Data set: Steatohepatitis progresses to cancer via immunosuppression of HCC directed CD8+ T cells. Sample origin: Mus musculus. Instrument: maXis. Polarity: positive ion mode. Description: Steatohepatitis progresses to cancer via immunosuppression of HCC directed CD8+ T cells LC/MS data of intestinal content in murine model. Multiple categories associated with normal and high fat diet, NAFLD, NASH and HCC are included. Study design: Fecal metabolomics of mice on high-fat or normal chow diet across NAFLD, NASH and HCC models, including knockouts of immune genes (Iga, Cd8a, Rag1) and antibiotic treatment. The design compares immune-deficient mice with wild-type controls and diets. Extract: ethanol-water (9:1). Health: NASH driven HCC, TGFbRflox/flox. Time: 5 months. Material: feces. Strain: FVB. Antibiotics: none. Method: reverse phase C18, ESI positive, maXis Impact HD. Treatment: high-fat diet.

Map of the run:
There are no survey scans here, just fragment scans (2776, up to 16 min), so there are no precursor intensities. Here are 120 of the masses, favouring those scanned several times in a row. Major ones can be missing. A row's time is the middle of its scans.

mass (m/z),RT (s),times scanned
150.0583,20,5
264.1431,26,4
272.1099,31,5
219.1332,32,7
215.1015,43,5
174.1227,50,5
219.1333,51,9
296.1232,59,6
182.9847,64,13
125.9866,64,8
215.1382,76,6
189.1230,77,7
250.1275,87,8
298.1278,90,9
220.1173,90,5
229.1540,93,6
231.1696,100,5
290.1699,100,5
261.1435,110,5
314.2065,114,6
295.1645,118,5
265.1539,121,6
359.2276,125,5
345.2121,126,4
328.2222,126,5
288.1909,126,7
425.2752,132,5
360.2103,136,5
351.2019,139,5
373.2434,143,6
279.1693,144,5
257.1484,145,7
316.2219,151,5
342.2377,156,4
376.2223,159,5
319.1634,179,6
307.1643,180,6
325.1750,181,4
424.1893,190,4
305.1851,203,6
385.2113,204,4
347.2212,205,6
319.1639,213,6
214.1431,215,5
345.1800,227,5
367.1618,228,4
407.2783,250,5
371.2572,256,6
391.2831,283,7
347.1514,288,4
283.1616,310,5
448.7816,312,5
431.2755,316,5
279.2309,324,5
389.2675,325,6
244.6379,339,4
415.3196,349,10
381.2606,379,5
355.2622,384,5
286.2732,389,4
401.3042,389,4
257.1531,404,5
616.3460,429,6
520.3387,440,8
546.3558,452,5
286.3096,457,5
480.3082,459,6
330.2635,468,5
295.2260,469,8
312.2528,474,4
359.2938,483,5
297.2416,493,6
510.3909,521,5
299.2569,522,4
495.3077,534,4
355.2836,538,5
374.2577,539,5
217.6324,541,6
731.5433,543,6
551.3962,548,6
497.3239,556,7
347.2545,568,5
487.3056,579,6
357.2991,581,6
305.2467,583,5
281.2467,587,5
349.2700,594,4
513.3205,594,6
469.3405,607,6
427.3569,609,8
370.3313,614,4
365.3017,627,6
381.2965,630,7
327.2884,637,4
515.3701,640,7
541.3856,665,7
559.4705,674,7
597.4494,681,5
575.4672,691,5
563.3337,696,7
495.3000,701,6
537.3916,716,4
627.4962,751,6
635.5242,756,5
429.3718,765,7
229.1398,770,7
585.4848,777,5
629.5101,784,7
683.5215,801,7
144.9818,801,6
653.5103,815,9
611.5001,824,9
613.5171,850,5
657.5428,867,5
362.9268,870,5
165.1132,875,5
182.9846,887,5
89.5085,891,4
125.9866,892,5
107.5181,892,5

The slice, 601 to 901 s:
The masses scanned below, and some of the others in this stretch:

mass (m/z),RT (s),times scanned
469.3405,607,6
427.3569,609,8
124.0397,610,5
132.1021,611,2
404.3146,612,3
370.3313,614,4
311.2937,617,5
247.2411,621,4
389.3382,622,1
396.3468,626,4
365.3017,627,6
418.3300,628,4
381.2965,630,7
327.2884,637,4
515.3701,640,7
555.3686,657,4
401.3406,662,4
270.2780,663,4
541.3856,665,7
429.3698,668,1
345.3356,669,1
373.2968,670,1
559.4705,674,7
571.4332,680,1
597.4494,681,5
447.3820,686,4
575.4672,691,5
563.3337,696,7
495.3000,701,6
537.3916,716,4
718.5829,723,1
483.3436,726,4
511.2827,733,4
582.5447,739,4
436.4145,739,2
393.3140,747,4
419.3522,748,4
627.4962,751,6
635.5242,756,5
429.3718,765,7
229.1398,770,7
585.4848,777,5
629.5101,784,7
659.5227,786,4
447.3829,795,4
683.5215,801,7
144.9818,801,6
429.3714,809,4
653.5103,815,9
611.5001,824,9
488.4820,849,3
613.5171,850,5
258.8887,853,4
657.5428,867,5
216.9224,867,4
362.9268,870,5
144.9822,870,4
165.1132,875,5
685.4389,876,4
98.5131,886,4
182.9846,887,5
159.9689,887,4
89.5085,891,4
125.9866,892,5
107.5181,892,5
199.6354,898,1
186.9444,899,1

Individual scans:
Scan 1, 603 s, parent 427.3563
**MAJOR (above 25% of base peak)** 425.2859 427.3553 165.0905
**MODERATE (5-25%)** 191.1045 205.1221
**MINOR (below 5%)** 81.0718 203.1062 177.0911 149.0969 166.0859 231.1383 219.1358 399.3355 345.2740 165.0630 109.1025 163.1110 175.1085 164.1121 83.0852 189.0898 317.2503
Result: Tentative composition C29H47O2+.

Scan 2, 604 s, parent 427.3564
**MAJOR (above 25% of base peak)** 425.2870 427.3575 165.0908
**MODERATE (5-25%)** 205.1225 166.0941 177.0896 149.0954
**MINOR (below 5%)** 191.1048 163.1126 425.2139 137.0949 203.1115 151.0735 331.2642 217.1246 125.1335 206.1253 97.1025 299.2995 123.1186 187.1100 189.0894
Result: Ion formula C29H47O2+; adduct and structure open. A better scan would help confirm this.

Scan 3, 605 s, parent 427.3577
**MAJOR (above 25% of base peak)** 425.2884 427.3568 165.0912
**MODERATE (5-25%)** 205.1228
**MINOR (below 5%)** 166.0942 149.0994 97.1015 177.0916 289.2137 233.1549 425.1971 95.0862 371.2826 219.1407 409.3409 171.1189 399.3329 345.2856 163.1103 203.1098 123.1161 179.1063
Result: Ion formula C29H47O2+; adduct and structure open. A better scan would help confirm this.

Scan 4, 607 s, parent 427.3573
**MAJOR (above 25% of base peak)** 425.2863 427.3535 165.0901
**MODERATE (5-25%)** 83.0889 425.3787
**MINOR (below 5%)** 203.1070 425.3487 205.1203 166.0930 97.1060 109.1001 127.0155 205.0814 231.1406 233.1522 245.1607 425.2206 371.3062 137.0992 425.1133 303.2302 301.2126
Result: Ion formula C29H47O2+; adduct and structure open. A better scan would help confirm this.

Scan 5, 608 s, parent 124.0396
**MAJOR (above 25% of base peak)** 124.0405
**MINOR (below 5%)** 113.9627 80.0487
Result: Ion formula C6H6NO2+; adduct and structure open.

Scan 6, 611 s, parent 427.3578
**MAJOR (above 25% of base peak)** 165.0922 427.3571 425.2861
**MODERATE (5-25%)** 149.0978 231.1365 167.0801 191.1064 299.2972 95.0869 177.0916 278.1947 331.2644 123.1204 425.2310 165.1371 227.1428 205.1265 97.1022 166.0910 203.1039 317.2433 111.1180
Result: Ion formula C29H47O2+; adduct and structure open. A better scan would help confirm this.

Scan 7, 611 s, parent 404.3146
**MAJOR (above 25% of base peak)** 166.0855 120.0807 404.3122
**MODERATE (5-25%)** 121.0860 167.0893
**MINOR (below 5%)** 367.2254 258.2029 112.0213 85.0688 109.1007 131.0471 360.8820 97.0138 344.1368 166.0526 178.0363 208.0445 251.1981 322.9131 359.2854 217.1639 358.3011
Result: [M+H]+ of C25H41NO3; a weak lead is Phe-C16:0, CCCCCCCCCCCCCCCC(=O)NC(Cc1ccccc1)C(=O)O or something close to it. A better scan would help confirm this.
Chance of each structure for C25H41NO3 [M+H]+:
0.39 Phe-C16:0, CCCCCCCCCCCCCCCC(=O)NC(Cc1ccccc1)C(=O)O
0.61 other
Fragment ions:
166.0855: C9H12NO2+
120.0807: C8H10N+

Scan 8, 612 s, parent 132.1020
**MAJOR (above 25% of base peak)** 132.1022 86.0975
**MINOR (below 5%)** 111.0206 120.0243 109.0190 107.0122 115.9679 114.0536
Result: Tentative composition C6H14NO2+. A better scan would help confirm this.

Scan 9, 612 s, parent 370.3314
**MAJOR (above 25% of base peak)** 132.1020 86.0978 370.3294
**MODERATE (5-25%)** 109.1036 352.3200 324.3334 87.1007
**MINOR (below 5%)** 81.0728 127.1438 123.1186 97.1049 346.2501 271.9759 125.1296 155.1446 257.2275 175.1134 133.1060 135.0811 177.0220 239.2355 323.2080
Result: Ion formula C22H44NO3+; adduct and structure open. A better scan would help confirm this.
Fragment ions:
370.3294: C22H44NO3+ (precursor)
352.3200: C22H42NO2+ loss of H2O
132.1020: C6H14NO2+

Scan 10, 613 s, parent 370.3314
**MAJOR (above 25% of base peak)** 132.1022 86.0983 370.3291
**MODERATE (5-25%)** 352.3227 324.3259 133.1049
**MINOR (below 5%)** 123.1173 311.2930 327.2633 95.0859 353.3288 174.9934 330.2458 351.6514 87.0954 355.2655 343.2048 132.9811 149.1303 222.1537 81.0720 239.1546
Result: Ion formula C22H44NO3+; adduct and structure open. A better scan would help confirm this.
Fragment ions:
370.3291: C22H44NO3+ (precursor)
324.3259: C21H42NO+ loss of CH2O2
132.1022: C6H14NO2+

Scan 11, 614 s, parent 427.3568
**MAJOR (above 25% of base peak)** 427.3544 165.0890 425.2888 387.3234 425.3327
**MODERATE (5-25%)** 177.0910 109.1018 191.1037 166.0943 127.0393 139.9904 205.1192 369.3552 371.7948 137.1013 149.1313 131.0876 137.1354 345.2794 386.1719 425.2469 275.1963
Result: Ion formula C29H47O2+; adduct and structure open. A better scan would help confirm this. Much of the strong signal is not assigned to this ion.

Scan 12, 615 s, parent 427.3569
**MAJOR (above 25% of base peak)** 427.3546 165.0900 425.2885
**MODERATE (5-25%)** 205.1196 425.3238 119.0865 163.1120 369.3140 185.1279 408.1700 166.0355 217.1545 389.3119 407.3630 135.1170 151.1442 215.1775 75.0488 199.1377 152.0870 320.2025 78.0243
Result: Tentative composition C29H47O2+.

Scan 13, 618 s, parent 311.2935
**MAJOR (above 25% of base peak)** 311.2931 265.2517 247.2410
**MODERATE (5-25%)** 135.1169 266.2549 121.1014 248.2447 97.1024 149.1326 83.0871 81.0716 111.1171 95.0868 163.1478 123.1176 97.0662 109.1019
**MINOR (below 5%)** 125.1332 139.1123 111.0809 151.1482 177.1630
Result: Ion formula C20H39O2+; adduct and structure open. Likely class: Fatty Acyls.
Fragment ions:
311.2931: C20H39O2+ (precursor)
265.2517: C18H33O+ loss of C2H6O
247.2410: C18H31+
163.1478: C12H19+
151.1482: C11H19+ loss of C9H20O2
149.1326: C11H17+
139.1123: C9H15O+ loss of C11H24O
135.1169: C10H15+
125.1332: C9H17+ loss of C11H22O2
123.1176: C9H15+ loss of C11H24O2
121.1014: C9H13+
111.1171: C8H15+
111.0809: C7H11O+
109.1019: C8H13+

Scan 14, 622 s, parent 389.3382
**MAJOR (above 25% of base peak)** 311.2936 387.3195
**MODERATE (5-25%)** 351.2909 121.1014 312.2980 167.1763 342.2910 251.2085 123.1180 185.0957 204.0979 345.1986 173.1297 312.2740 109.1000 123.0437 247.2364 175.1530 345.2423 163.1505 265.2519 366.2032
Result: Low-mass fragments fit 123.0437 C7H7O2+, 121.1014 C9H13+. No confident formula. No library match.

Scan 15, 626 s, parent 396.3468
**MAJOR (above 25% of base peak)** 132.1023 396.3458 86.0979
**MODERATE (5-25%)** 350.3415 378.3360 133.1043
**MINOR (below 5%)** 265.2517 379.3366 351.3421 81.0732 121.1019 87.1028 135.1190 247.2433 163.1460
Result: [M+H]+ of FA 18:1 amide of leucine, C24H45NO3; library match, given at the level the spectrum supports. (N-acyl amide).
Fragment ions:
396.3458: C24H46NO3+ (precursor)
378.3360: C24H44NO2+ loss of H2O
350.3415: C23H44NO+ loss of CH2O2
132.1023: C6H14NO2+

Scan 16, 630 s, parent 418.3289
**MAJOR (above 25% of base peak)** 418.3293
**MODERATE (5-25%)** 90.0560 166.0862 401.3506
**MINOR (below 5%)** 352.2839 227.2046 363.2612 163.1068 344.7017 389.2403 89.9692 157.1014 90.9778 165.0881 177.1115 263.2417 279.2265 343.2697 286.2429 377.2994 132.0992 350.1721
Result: Comes out with scan 15, and the two masses fit one molecule, C24H45NO3, as [M+H]+ there and [M+Na]+ here. Going by this scan only: Tentative composition C26H44NO3+. A better scan would help confirm this.

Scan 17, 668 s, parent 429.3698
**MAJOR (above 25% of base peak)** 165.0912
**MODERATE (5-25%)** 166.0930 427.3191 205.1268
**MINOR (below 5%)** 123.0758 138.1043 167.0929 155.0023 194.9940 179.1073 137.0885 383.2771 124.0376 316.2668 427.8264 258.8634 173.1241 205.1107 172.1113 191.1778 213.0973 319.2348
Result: Ion formula C29H49O2+; adduct and structure open. A better scan would help confirm this.
Fragment ions:
179.1073: C11H15O2+
165.0912: C10H13O2+

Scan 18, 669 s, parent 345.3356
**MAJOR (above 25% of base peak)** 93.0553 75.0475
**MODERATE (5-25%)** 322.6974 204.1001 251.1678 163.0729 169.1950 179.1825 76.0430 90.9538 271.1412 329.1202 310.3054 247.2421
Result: Tentatively the lipid MG O-18:0 (C21H44O3, [M+H]+).

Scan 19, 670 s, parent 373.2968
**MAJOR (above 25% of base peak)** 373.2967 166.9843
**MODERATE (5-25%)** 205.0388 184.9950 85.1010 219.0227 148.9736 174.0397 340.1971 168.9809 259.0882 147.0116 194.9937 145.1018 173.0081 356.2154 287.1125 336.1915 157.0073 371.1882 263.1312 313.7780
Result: Low-mass fragments fit 173.0081 C6H5O6+, 85.1010 C6H13+. No confident formula. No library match.

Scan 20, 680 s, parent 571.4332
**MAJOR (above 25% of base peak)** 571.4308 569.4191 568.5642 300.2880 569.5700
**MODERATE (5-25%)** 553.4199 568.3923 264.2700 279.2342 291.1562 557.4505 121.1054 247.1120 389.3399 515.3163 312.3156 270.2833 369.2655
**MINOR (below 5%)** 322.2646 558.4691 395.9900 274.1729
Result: No confident formula. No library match.

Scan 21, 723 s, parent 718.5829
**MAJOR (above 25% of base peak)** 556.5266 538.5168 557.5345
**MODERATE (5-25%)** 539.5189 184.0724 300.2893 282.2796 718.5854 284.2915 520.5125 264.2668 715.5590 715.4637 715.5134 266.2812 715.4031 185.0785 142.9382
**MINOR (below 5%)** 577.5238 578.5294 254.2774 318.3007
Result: C40H80NO9+; most likely C40H79NO9 as [M+H]+. No structure assigned. Likely class: Fatty Acyls.
Fragment ions:
718.5854: C40H80NO9+ (precursor)
556.5266: C34H70NO4+ loss of C6H10O5
538.5168: C34H68NO3+ loss of C6H12O6
318.3007: C18H40NO3+
300.2893: C18H38NO2+
282.2796: C18H36NO+

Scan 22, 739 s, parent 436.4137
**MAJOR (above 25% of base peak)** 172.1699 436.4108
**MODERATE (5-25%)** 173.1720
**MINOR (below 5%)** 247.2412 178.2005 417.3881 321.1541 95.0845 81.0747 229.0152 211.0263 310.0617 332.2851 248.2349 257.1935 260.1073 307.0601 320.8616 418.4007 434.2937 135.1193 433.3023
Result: Candidate ion formulas, none certain: C28H54NO2+ 0.65. Under C28H54NO2+: fragment formulas: 247.2412 C18H31+, 172.1699 C10H22NO+. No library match.

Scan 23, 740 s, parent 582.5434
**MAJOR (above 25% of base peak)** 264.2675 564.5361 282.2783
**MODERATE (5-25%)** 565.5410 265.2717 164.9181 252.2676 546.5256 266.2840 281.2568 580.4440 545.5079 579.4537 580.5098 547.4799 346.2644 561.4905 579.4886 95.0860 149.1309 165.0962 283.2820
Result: C36H72NO4+; most likely C36H71NO4 as [M+H]+. No structure assigned. Likely class: Sphingolipids.
Fragment ions:
564.5361: C36H70NO3+ loss of H2O
546.5256: C36H68NO2+ loss of 2 H2O
282.2783: C18H36NO+
266.2840: C18H36N+
264.2675: C18H34N+
252.2676: C17H34N+
95.0860: C7H11+

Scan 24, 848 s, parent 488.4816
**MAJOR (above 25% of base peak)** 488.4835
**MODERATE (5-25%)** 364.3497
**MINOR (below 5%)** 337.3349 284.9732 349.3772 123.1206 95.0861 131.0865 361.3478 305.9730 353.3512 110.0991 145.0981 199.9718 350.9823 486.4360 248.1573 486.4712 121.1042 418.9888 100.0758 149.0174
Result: Tentative composition C33H62NO+. A better scan would help confirm this.

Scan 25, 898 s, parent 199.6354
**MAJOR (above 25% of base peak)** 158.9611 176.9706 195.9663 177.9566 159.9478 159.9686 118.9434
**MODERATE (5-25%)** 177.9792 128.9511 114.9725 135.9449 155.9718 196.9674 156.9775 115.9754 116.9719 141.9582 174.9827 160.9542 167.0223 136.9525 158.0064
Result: Likely inorganic or metal-containing ion.

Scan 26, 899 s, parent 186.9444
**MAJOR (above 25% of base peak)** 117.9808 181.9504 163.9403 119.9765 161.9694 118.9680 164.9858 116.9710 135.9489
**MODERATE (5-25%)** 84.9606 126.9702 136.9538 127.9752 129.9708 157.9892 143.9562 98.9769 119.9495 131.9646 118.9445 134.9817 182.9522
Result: Likely inorganic or metal-containing ion.

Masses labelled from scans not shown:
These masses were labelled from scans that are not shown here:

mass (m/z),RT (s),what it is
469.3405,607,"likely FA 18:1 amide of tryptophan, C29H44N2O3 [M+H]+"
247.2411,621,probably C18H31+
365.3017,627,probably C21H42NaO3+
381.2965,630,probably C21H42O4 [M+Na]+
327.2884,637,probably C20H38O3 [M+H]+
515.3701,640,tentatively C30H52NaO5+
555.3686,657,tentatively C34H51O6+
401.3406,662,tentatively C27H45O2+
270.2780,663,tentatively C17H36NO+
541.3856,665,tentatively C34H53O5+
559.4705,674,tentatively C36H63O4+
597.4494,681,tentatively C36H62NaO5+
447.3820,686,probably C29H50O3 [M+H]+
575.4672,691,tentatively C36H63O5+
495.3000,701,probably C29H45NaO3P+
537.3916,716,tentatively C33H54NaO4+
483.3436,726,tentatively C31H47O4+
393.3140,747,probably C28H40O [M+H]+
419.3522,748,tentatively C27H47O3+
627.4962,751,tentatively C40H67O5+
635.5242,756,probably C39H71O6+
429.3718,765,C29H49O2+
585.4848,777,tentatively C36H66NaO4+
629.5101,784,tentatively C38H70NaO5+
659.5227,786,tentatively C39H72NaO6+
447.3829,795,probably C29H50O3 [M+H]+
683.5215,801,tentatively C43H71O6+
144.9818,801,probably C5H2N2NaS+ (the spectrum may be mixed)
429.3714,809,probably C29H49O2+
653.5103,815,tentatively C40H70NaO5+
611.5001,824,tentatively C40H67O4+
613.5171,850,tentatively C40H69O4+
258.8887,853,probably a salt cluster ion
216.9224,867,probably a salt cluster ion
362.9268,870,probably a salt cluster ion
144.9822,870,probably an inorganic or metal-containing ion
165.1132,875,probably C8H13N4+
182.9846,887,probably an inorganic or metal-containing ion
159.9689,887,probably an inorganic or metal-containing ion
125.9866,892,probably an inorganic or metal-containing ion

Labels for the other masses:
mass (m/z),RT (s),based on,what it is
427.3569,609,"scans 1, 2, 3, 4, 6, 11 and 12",tentatively C29H47O2+
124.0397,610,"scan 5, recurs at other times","probably C6H6NO2+ (perhaps background, or a peak's tail)"
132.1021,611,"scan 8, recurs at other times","tentatively C6H14NO2+ (perhaps background, or a peak's tail)"
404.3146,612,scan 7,"tentatively Phe-C16:0 or an isomer, C25H41NO3 [M+H]+"
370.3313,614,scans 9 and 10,probably C22H44NO3+
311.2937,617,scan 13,C20H39O2+
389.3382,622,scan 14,unlabelled
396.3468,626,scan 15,"putatively FA 18:1 amide of leucine, C24H45NO3 [M+H]+"
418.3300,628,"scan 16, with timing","tentatively C26H44NO3+, though it may just be [M+Na]+ of the molecule that gives 396.3468 (putatively FA 18:1 amide of leucine)"
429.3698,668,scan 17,probably C29H49O2+
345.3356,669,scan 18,"tentatively MG O-18:0, C21H44O3 [M+H]+"
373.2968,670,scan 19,unlabelled
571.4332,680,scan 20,unlabelled
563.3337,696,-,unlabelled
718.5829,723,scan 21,probably C40H79NO9 [M+H]+
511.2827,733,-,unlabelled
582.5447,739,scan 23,probably C36H71NO4 [M+H]+
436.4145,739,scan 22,unlabelled
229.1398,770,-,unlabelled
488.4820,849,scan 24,tentatively C33H62NO+
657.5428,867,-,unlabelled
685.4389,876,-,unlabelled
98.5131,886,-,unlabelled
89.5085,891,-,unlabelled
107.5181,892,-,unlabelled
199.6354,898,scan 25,probably an inorganic or metal-containing ion
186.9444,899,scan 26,probably an inorganic or metal-containing ion